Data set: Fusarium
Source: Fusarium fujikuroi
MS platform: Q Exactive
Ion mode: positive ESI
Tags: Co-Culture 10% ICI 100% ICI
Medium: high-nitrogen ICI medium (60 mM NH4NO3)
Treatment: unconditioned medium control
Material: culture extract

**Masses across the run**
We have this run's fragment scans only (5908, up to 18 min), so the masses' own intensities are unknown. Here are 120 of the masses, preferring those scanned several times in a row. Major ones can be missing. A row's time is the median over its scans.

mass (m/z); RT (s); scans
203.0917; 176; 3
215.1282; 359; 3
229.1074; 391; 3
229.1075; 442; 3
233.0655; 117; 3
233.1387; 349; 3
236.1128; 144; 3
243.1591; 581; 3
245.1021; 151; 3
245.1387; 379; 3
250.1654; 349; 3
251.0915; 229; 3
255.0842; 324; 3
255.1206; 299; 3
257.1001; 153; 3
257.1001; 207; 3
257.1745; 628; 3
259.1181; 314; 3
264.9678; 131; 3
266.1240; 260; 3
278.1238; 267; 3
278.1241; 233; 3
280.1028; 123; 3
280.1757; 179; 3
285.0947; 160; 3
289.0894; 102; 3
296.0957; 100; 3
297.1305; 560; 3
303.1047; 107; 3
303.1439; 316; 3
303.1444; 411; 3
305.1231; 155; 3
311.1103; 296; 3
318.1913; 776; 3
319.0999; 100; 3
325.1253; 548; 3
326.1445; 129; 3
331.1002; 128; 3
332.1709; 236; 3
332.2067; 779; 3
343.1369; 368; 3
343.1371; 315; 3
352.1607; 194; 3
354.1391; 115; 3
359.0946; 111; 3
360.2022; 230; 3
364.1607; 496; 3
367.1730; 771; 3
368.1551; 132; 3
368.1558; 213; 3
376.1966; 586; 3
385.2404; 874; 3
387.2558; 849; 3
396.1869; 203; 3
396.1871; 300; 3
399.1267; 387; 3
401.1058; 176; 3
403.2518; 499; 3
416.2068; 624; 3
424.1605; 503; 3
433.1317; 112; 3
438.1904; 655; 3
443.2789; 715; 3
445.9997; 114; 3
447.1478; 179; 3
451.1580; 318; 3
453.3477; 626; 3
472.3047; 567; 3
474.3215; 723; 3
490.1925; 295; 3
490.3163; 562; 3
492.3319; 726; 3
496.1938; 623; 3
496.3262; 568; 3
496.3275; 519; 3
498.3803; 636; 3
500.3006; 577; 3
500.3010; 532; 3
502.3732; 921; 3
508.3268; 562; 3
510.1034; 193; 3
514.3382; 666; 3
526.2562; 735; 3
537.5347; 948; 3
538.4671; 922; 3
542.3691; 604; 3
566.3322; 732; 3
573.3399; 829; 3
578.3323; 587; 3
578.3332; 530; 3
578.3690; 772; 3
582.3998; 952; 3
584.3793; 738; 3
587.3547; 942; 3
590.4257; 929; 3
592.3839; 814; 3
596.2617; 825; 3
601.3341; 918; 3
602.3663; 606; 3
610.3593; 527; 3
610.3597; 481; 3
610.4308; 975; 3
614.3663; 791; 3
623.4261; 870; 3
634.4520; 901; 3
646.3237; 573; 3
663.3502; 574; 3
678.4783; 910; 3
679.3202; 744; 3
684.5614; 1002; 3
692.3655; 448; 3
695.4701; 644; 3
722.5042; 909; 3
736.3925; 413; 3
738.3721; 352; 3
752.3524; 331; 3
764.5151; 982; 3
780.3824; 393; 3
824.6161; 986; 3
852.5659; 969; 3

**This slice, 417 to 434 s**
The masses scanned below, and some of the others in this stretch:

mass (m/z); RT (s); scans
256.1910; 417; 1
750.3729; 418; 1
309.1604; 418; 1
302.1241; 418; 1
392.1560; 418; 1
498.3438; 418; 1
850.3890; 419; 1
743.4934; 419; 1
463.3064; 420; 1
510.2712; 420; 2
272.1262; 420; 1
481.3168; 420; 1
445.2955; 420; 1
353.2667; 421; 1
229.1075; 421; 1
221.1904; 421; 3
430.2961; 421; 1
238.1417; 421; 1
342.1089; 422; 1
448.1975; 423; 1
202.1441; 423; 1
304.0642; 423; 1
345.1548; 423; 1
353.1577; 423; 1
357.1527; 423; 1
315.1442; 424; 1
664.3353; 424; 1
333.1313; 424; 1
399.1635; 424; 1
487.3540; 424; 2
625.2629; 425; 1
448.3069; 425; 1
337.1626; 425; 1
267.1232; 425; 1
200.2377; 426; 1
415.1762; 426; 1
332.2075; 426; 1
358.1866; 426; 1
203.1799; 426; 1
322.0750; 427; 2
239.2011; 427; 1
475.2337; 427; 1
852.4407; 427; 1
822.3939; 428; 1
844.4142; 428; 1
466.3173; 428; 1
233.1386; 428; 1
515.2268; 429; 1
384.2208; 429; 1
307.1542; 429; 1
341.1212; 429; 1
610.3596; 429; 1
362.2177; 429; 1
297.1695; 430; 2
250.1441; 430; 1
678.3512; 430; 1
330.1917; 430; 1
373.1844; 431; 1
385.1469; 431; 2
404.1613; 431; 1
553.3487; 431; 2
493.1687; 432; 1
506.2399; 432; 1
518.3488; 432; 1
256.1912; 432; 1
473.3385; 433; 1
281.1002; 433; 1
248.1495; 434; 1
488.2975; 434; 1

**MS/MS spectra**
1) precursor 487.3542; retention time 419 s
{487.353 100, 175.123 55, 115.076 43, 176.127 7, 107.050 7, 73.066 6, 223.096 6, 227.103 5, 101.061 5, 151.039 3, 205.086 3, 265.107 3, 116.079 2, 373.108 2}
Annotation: By mass alone: 115.076 C6H11O2+, 107.050 C7H7O+, 101.061 C5H9O2+, 73.066 C4H9O+. Formula candidates: C29H47N2O4+ 0.18.

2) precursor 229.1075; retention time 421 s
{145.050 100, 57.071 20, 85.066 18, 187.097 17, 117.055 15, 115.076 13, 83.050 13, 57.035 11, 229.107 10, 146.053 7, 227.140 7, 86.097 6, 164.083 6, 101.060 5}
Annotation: Precursor loses C2H2O to 187.097, C6H10O4 to 83.050. Formula candidates: C11H17O5+ 0.65. If right, neutral C11H16O5, [M+H]+. Under C11H17O5+: fragments: 187.097 C9H15O4+, 145.050 C6H9O4+, 117.055 C5H9O3+, 115.076 C6H11O2+, 101.060 C5H9O2+, 85.066 C5H9O+, 83.050 C5H7O+, 57.071 C4H9+, 57.035 C3H5O+.

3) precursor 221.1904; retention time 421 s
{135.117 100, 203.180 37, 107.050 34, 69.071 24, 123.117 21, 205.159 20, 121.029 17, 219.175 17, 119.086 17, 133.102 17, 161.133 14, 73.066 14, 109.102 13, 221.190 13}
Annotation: The ion is C15H25O+.
Peak formulas, by exact mass:
221.190 = precursor
205.159 = C14H21O+ (CH4 lost)
203.180 = C15H23+ (H2O lost)
161.133 = C12H17+ (C3H8O lost)
135.117 = C10H15+ (C5H10O lost)
133.102 = C10H13+ (C5H12O lost)
123.117 = C9H15+ (C6H10O lost)
119.086 = C9H11+
109.102 = C8H13+
107.050 = C7H7O+
73.066 = C4H9O+
69.071 = C5H9+

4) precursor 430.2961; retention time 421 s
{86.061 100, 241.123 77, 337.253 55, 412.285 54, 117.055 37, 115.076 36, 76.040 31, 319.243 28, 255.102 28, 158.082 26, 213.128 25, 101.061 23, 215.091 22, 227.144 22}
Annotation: Tentatively glycocholic acid, CC(CCC(=O)NCC(=O)O)C1CCC2C3C(O)CC4CC(O)CCC4(C)C3CC(O)C12C or a related isomer (C26H43NO6, [M+H-2H2O]+).
Peak formulas, by exact mass:
412.285 = C26H38NO3+ (H2O lost)
337.253 = C24H33O+ (C2H7NO3 lost)
319.243 = C24H31+
241.123 = C16H17O2+
227.144 = C16H19O+
213.128 = C15H17O+
158.082 = C7H12NO3+
117.055 = C5H9O3+
115.076 = C6H11O2+
101.061 = C5H9O2+
86.061 = C4H8NO+
76.040 = C2H6NO2+

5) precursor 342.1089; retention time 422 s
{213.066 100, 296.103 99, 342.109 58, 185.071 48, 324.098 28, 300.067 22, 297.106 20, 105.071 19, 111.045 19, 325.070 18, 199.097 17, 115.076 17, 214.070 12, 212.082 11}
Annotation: Formula C17H15N3O5 ([M+H]+), rings plus double bonds: 12. No structure assigned.
Peak formulas, by exact mass:
342.109 = precursor
324.098 = C17H14N3O4+ (H2O lost)
296.103 = C16H14N3O3+ (CH2O2 lost)
213.066 = C12H9N2O2+
212.082 = C12H10N3O+
185.071 = C11H9N2O+
111.045 = C6H7O2+
105.071 = C8H9+

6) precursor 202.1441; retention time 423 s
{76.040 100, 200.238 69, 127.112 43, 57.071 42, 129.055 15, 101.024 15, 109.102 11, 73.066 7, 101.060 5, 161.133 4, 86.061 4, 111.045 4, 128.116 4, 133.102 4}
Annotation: Likely formula C10H19NO3 ([M+H]+, ion C10H20NO3+).
Peak formulas, by exact mass:
129.055 = C6H9O3+ (C4H11N lost)
127.112 = C8H15O+ (C2H5NO2 lost)
111.045 = C6H7O2+
109.102 = C8H13+ (C2H7NO3 lost)
101.060 = C5H9O2+
101.024 = C4H5O3+
86.061 = C4H8NO+
76.040 = C2H6NO2+
73.066 = C4H9O+
57.071 = C4H9+

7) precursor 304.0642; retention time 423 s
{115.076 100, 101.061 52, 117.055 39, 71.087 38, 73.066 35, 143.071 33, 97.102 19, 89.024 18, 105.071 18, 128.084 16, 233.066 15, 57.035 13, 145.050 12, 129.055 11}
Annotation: By mass alone: 117.055 C5H9O3+, 105.071 C8H9+, 101.061 C5H9O2+, 97.102 C7H13+, 89.024 C3H5O3+, 73.066 C4H9O+, 71.087 C5H11+. Formula candidates: C15H14NO4S+ 0.31; C9H15NNaO9+ 0.10.

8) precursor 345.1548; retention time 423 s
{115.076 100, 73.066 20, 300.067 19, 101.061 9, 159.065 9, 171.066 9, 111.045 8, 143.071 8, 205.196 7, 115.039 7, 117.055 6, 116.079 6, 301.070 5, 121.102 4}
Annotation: Ion formula probably C16H25O8+. Possibly formed in the source.
Peak formulas, by exact mass:
171.066 = C8H11O4+
159.065 = C7H11O4+
121.102 = C9H13+
117.055 = C5H9O3+
115.076 = C6H11O2+
115.039 = C5H7O3+
111.045 = C6H7O2+
101.061 = C5H9O2+
73.066 = C4H9O+

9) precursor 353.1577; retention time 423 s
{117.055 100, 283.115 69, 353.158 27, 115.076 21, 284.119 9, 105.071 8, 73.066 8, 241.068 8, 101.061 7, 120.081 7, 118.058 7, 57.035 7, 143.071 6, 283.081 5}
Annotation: By mass alone: 120.081 C8H10N+, 117.055 C5H9O3+, 105.071 C8H9+, 101.061 C5H9O2+, 73.066 C4H9O+, 57.035 C3H5O+. Formula candidates: C16H26NaO7+ 0.11.

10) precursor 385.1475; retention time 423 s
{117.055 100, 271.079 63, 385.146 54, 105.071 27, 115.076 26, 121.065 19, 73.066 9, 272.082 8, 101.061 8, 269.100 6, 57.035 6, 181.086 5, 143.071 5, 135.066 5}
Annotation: Likely formula C16H26O9 ([M+Na]+, ion C16H26NaO9+). This ion alone may not settle the call.
Peak formulas, by exact mass:
385.146 = precursor
271.079 = C10H16NaO7+
269.100 = C11H18NaO6+
181.086 = C10H13O3+
135.066 = C5H11O4+
121.065 = C8H9O+
117.055 = C5H9O3+
115.076 = C6H11O2+
105.071 = C8H9+
101.061 = C5H9O2+
73.066 = C4H9O+
57.035 = C3H5O+

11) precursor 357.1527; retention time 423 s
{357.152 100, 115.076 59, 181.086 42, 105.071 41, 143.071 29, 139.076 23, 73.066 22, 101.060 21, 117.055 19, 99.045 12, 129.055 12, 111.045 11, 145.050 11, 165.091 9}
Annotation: By mass alone: 129.055 C6H9O3+, 117.055 C5H9O3+, 105.071 C8H9+, 101.060 C5H9O2+, 99.045 C5H7O2+, 73.066 C4H9O+. Formula candidates: C17H25O8+ 0.24.

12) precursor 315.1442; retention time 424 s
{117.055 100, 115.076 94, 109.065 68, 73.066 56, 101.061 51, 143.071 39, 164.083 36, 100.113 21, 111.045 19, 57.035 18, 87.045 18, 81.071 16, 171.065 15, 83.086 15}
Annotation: By mass alone: 117.055 C5H9O3+, 111.045 C6H7O2+, 109.065 C7H9O+, 101.061 C5H9O2+, 100.113 C6H14N+, 87.045 C4H7O2+, 83.086 C6H11+, 81.071 C6H9+, 73.066 C4H9O+, 57.035 C3H5O+. Formula candidates: C16H19N4O3+ 0.29.

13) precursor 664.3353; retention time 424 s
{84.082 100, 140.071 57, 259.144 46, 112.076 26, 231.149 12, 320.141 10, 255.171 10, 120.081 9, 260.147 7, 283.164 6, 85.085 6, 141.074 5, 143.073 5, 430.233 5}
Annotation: By mass alone: 120.081 C8H10N+, 84.082 C5H10N+.

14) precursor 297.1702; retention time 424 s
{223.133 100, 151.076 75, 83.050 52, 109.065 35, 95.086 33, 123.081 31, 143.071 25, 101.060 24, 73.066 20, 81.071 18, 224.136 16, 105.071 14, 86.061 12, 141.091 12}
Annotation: By mass alone: 123.081 C8H11O+, 109.065 C7H9O+, 105.071 C8H9+, 101.060 C5H9O2+, 95.086 C7H11+, 86.061 C4H8NO+, 83.050 C5H7O+, 81.071 C6H9+, 73.066 C4H9O+.

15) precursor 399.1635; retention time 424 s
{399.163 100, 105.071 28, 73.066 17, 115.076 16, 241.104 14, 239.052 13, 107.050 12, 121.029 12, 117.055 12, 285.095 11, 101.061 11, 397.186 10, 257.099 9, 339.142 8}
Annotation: By mass alone: 117.055 C5H9O3+, 115.076 C6H11O2+, 107.050 C7H7O+, 105.071 C8H9+, 101.061 C5H9O2+, 73.066 C4H9O+.

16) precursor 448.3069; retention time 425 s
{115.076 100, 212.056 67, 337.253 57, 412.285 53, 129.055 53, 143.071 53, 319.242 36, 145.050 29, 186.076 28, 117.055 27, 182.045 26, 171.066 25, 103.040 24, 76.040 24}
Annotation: Tentatively glycocholic acid, CC(CCC(=O)NCC(=O)O)C1CCC2C3C(O)CC4CC(O)CCC4(C)C3CC(O)C12C or a related isomer (C26H43NO6, [M+H-H2O]+). Likely class: Steroids and steroid derivatives.
Peak formulas, by exact mass:
412.285 = C26H38NO3+ (2 H2O lost)
337.253 = C24H33O+
319.242 = C24H31+
212.056 = C9H10NO5+
186.076 = C8H12NO4+
182.045 = C8H8NO4+
171.066 = C8H11O4+
145.050 = C6H9O4+
129.055 = C6H9O3+
117.055 = C5H9O3+
115.076 = C6H11O2+
103.040 = C4H7O3+
76.040 = C2H6NO2+

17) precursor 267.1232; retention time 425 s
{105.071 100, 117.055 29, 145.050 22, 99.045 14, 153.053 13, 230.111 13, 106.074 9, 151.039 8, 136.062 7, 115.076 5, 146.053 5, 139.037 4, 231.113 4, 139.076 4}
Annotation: Likely formula C14H18O5 ([M+H]+, ion C14H19O5+).
Peak formulas, by exact mass:
151.039 = C8H7O3+
145.050 = C6H9O4+
117.055 = C5H9O3+
115.076 = C6H11O2+
105.071 = C8H9+
99.045 = C5H7O2+

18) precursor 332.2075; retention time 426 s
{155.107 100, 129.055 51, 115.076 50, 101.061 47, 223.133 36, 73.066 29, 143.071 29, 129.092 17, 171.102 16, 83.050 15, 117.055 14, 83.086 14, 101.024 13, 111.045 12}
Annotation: Formula candidates: C16H30NO6+ 0.64. Under C16H30NO6+: fragments: 223.133 C13H19O3+, 171.102 C9H15O3+, 155.107 C9H15O2+, 129.092 C7H13O2+, 129.055 C6H9O3+, 117.055 C5H9O3+, 115.076 C6H11O2+, 111.045 C6H7O2+, 101.061 C5H9O2+, 101.024 C4H5O3+, 83.086 C6H11+, 83.050 C5H7O+, 73.066 C4H9O+.

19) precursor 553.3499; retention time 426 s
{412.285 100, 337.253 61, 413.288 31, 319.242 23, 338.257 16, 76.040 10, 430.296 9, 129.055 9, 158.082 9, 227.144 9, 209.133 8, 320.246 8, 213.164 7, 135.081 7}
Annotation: Ion formula probably C29H49N2O8+.

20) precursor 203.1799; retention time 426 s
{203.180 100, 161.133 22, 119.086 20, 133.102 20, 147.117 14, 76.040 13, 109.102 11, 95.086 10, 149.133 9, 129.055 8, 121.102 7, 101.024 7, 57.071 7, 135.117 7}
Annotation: The ion is C15H23+.
Peak formulas, by exact mass:
203.180 = precursor
161.133 = C12H17+ (C3H6 lost)
149.133 = C11H17+ (C4H6 lost)
147.117 = C11H15+ (C4H8 lost)
135.117 = C10H15+ (C5H8 lost)
133.102 = C10H13+ (C5H10 lost)
121.102 = C9H13+ (C6H10 lost)
119.086 = C9H11+ (C6H12 lost)
109.102 = C8H13+ (C7H10 lost)
95.086 = C7H11+
57.071 = C4H9+

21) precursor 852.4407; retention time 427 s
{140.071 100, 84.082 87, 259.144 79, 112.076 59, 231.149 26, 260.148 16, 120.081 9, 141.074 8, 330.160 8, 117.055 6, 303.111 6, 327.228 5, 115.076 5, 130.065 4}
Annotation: By mass alone: 120.081 C8H10N+, 117.055 C5H9O3+, 112.076 C6H10NO+, 84.082 C5H10N+.

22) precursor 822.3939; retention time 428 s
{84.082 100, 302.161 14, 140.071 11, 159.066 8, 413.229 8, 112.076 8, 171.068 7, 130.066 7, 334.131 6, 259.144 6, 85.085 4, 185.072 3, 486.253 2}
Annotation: By mass alone: 130.066 C9H8N+, 84.082 C5H10N+.

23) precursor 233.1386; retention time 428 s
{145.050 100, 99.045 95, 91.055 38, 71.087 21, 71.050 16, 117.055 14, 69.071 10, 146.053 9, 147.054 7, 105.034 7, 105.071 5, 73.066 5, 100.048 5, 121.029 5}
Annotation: Likely formula C11H20O5 ([M+H]+, ion C11H21O5+).
Peak formulas, by exact mass:
145.050 = C6H9O4+ (C5H12O lost)
121.029 = C7H5O2+
117.055 = C5H9O3+
105.071 = C8H9+
105.034 = C7H5O+
99.045 = C5H7O2+
91.055 = C7H7+
73.066 = C4H9O+
71.087 = C5H11+
71.050 = C4H7O+
69.071 = C5H9+

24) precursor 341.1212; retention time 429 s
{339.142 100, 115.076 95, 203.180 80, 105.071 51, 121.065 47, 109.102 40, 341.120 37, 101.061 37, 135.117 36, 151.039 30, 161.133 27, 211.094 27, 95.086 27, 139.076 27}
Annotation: By mass alone: 161.133 C12H17+, 135.117 C10H15+, 121.065 C8H9O+, 109.102 C8H13+, 105.071 C8H9+, 101.061 C5H9O2+, 95.086 C7H11+.

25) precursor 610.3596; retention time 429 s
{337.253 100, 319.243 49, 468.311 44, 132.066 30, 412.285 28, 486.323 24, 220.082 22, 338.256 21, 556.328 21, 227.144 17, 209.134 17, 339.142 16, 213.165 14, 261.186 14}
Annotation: By mass alone: 132.066 C5H10NO3+.

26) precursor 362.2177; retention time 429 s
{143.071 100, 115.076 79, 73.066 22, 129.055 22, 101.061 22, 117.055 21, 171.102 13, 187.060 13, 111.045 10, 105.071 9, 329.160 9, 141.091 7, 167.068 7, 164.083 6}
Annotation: Formula candidates: C17H32NO7+ 0.76. Under C17H32NO7+: peaks explained: 187.060 C8H11O5+, 171.102 C9H15O3+, 141.091 C8H13O2+, 129.055 C6H9O3+, 117.055 C5H9O3+, 115.076 C6H11O2+, 111.045 C6H7O2+, 105.071 C8H9+, 101.061 C5H9O2+, 73.066 C4H9O+.

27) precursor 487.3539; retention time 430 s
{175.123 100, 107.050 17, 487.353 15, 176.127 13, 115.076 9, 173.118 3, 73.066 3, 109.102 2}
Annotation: By mass alone: 107.050 C7H7O+. Formula candidates: C29H47N2O4+ 0.46.

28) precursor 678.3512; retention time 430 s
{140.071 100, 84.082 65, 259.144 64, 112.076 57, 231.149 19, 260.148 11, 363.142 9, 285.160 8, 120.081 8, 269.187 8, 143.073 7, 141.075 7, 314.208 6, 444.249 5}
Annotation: By mass alone: 120.081 C8H10N+, 112.076 C6H10NO+, 84.082 C5H10N+.

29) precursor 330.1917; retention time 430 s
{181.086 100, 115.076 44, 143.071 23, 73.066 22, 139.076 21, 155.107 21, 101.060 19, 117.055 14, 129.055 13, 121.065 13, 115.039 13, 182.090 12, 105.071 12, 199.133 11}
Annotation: Ion formula probably C16H28NO6+.
Peak formulas, by exact mass:
199.133 = C11H19O3+
181.086 = C10H13O3+
155.107 = C9H15O2+
139.076 = C8H11O2+
129.055 = C6H9O3+
121.065 = C8H9O+
117.055 = C5H9O3+
115.076 = C6H11O2+
115.039 = C5H7O3+
105.071 = C8H9+
101.060 = C5H9O2+
73.066 = C4H9O+

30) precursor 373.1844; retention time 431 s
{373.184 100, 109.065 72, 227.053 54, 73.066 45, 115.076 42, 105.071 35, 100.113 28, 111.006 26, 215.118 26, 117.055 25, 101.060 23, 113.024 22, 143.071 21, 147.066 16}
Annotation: By mass alone: 117.055 C5H9O3+, 115.076 C6H11O2+, 113.024 C5H5O3+, 109.065 C7H9O+, 105.071 C8H9+, 101.060 C5H9O2+, 100.113 C6H14N+, 73.066 C4H9O+.

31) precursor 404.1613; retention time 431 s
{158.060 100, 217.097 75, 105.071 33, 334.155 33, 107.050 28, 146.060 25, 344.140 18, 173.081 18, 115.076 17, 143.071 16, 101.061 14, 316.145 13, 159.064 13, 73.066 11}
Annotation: By mass alone: 107.050 C7H7O+, 105.071 C8H9+, 101.061 C5H9O2+, 73.066 C4H9O+. Formula candidates: C23H22N3O4+ 0.11.

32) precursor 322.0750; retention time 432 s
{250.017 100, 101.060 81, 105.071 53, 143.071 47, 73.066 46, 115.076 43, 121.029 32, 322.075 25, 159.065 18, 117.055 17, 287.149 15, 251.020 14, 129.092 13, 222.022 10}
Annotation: By mass alone: 117.055 C5H9O3+, 105.071 C8H9+, 101.060 C5H9O2+, 73.066 C4H9O+. Formula candidates: C15H16NO5S+ 0.34.

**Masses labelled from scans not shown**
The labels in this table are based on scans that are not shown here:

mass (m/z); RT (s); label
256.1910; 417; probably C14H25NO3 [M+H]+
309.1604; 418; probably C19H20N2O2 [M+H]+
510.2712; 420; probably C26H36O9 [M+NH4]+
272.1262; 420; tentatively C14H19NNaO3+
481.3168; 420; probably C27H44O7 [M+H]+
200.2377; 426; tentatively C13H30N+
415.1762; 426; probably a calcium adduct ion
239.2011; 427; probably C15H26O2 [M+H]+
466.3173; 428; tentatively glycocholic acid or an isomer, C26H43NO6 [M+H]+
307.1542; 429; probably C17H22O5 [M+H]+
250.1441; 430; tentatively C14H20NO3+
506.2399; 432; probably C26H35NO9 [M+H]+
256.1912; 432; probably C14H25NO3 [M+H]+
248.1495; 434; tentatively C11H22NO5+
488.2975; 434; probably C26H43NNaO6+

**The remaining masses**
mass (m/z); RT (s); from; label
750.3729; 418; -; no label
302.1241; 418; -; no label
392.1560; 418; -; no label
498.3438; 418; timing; probably [M+NH4]+ of the molecule that gives 481.3168 (C27H44O7)
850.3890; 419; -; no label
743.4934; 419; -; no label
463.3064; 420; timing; probably [M+H-H2O]+ of the molecule that gives 481.3168 (C27H44O7)
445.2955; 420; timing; probably [M+H-2H2O]+ of the molecule that gives 481.3168 (C27H44O7)
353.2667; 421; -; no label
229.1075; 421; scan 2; no label
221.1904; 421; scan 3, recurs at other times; C15H25O+ (perhaps background, or a peak's tail)
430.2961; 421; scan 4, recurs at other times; tentatively glycocholic acid or an isomer, C26H43NO6 [M+H-2H2O]+ (perhaps background, or a peak's tail)
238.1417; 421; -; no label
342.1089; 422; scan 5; probably C17H15N3O5 [M+H]+
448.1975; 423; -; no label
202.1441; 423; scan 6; probably C10H19NO3 [M+H]+
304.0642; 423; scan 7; no label
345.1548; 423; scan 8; tentatively C16H25O8+
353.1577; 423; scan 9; no label
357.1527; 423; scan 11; no label
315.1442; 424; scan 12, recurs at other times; no label (perhaps background, or a peak's tail)
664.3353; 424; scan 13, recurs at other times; no label (perhaps background, or a peak's tail)
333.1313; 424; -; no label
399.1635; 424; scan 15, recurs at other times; no label (perhaps background, or a peak's tail)
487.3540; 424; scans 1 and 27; no label
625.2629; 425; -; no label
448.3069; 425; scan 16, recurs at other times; tentatively glycocholic acid or an isomer, C26H43NO6 [M+H-H2O]+ (perhaps background, or a peak's tail)
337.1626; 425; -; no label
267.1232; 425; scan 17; probably C14H18O5 [M+H]+
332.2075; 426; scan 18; no label
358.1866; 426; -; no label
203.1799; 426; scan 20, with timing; probably [M+H-2H2O]+ of the molecule that gives 239.2011 (C15H26O2)
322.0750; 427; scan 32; no label
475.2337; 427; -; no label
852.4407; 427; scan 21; no label
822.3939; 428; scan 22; no label
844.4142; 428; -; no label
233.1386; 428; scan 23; probably C11H20O5 [M+H]+
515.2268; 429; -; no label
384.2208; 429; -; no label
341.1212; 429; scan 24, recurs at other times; no label (perhaps background, or a peak's tail)
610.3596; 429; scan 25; no label
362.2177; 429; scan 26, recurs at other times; no label (perhaps background, or a peak's tail)
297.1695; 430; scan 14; no label
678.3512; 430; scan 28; no label
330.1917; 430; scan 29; tentatively C16H28NO6+
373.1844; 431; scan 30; no label
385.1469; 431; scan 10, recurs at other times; probably C16H26O9 [M+Na]+ (perhaps background, or a peak's tail)
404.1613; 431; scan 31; no label
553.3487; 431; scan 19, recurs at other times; tentatively C29H49N2O8+ (perhaps background, or a peak's tail)
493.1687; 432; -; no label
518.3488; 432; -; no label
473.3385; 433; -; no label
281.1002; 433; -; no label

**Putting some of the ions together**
- At 420 s, 4 masses probably come from one molecule, C27H44O7: 481.3168 [M+H]+, 498.3438 [M+NH4]+, 463.3064 [M+H-H2O]+ and 445.2955 [M+H-2H2O]+.
- At 427 s, 2 masses probably come from one molecule, C15H26O2: 239.2011 [M+H]+ and 203.1799 [M+H-2H2O]+.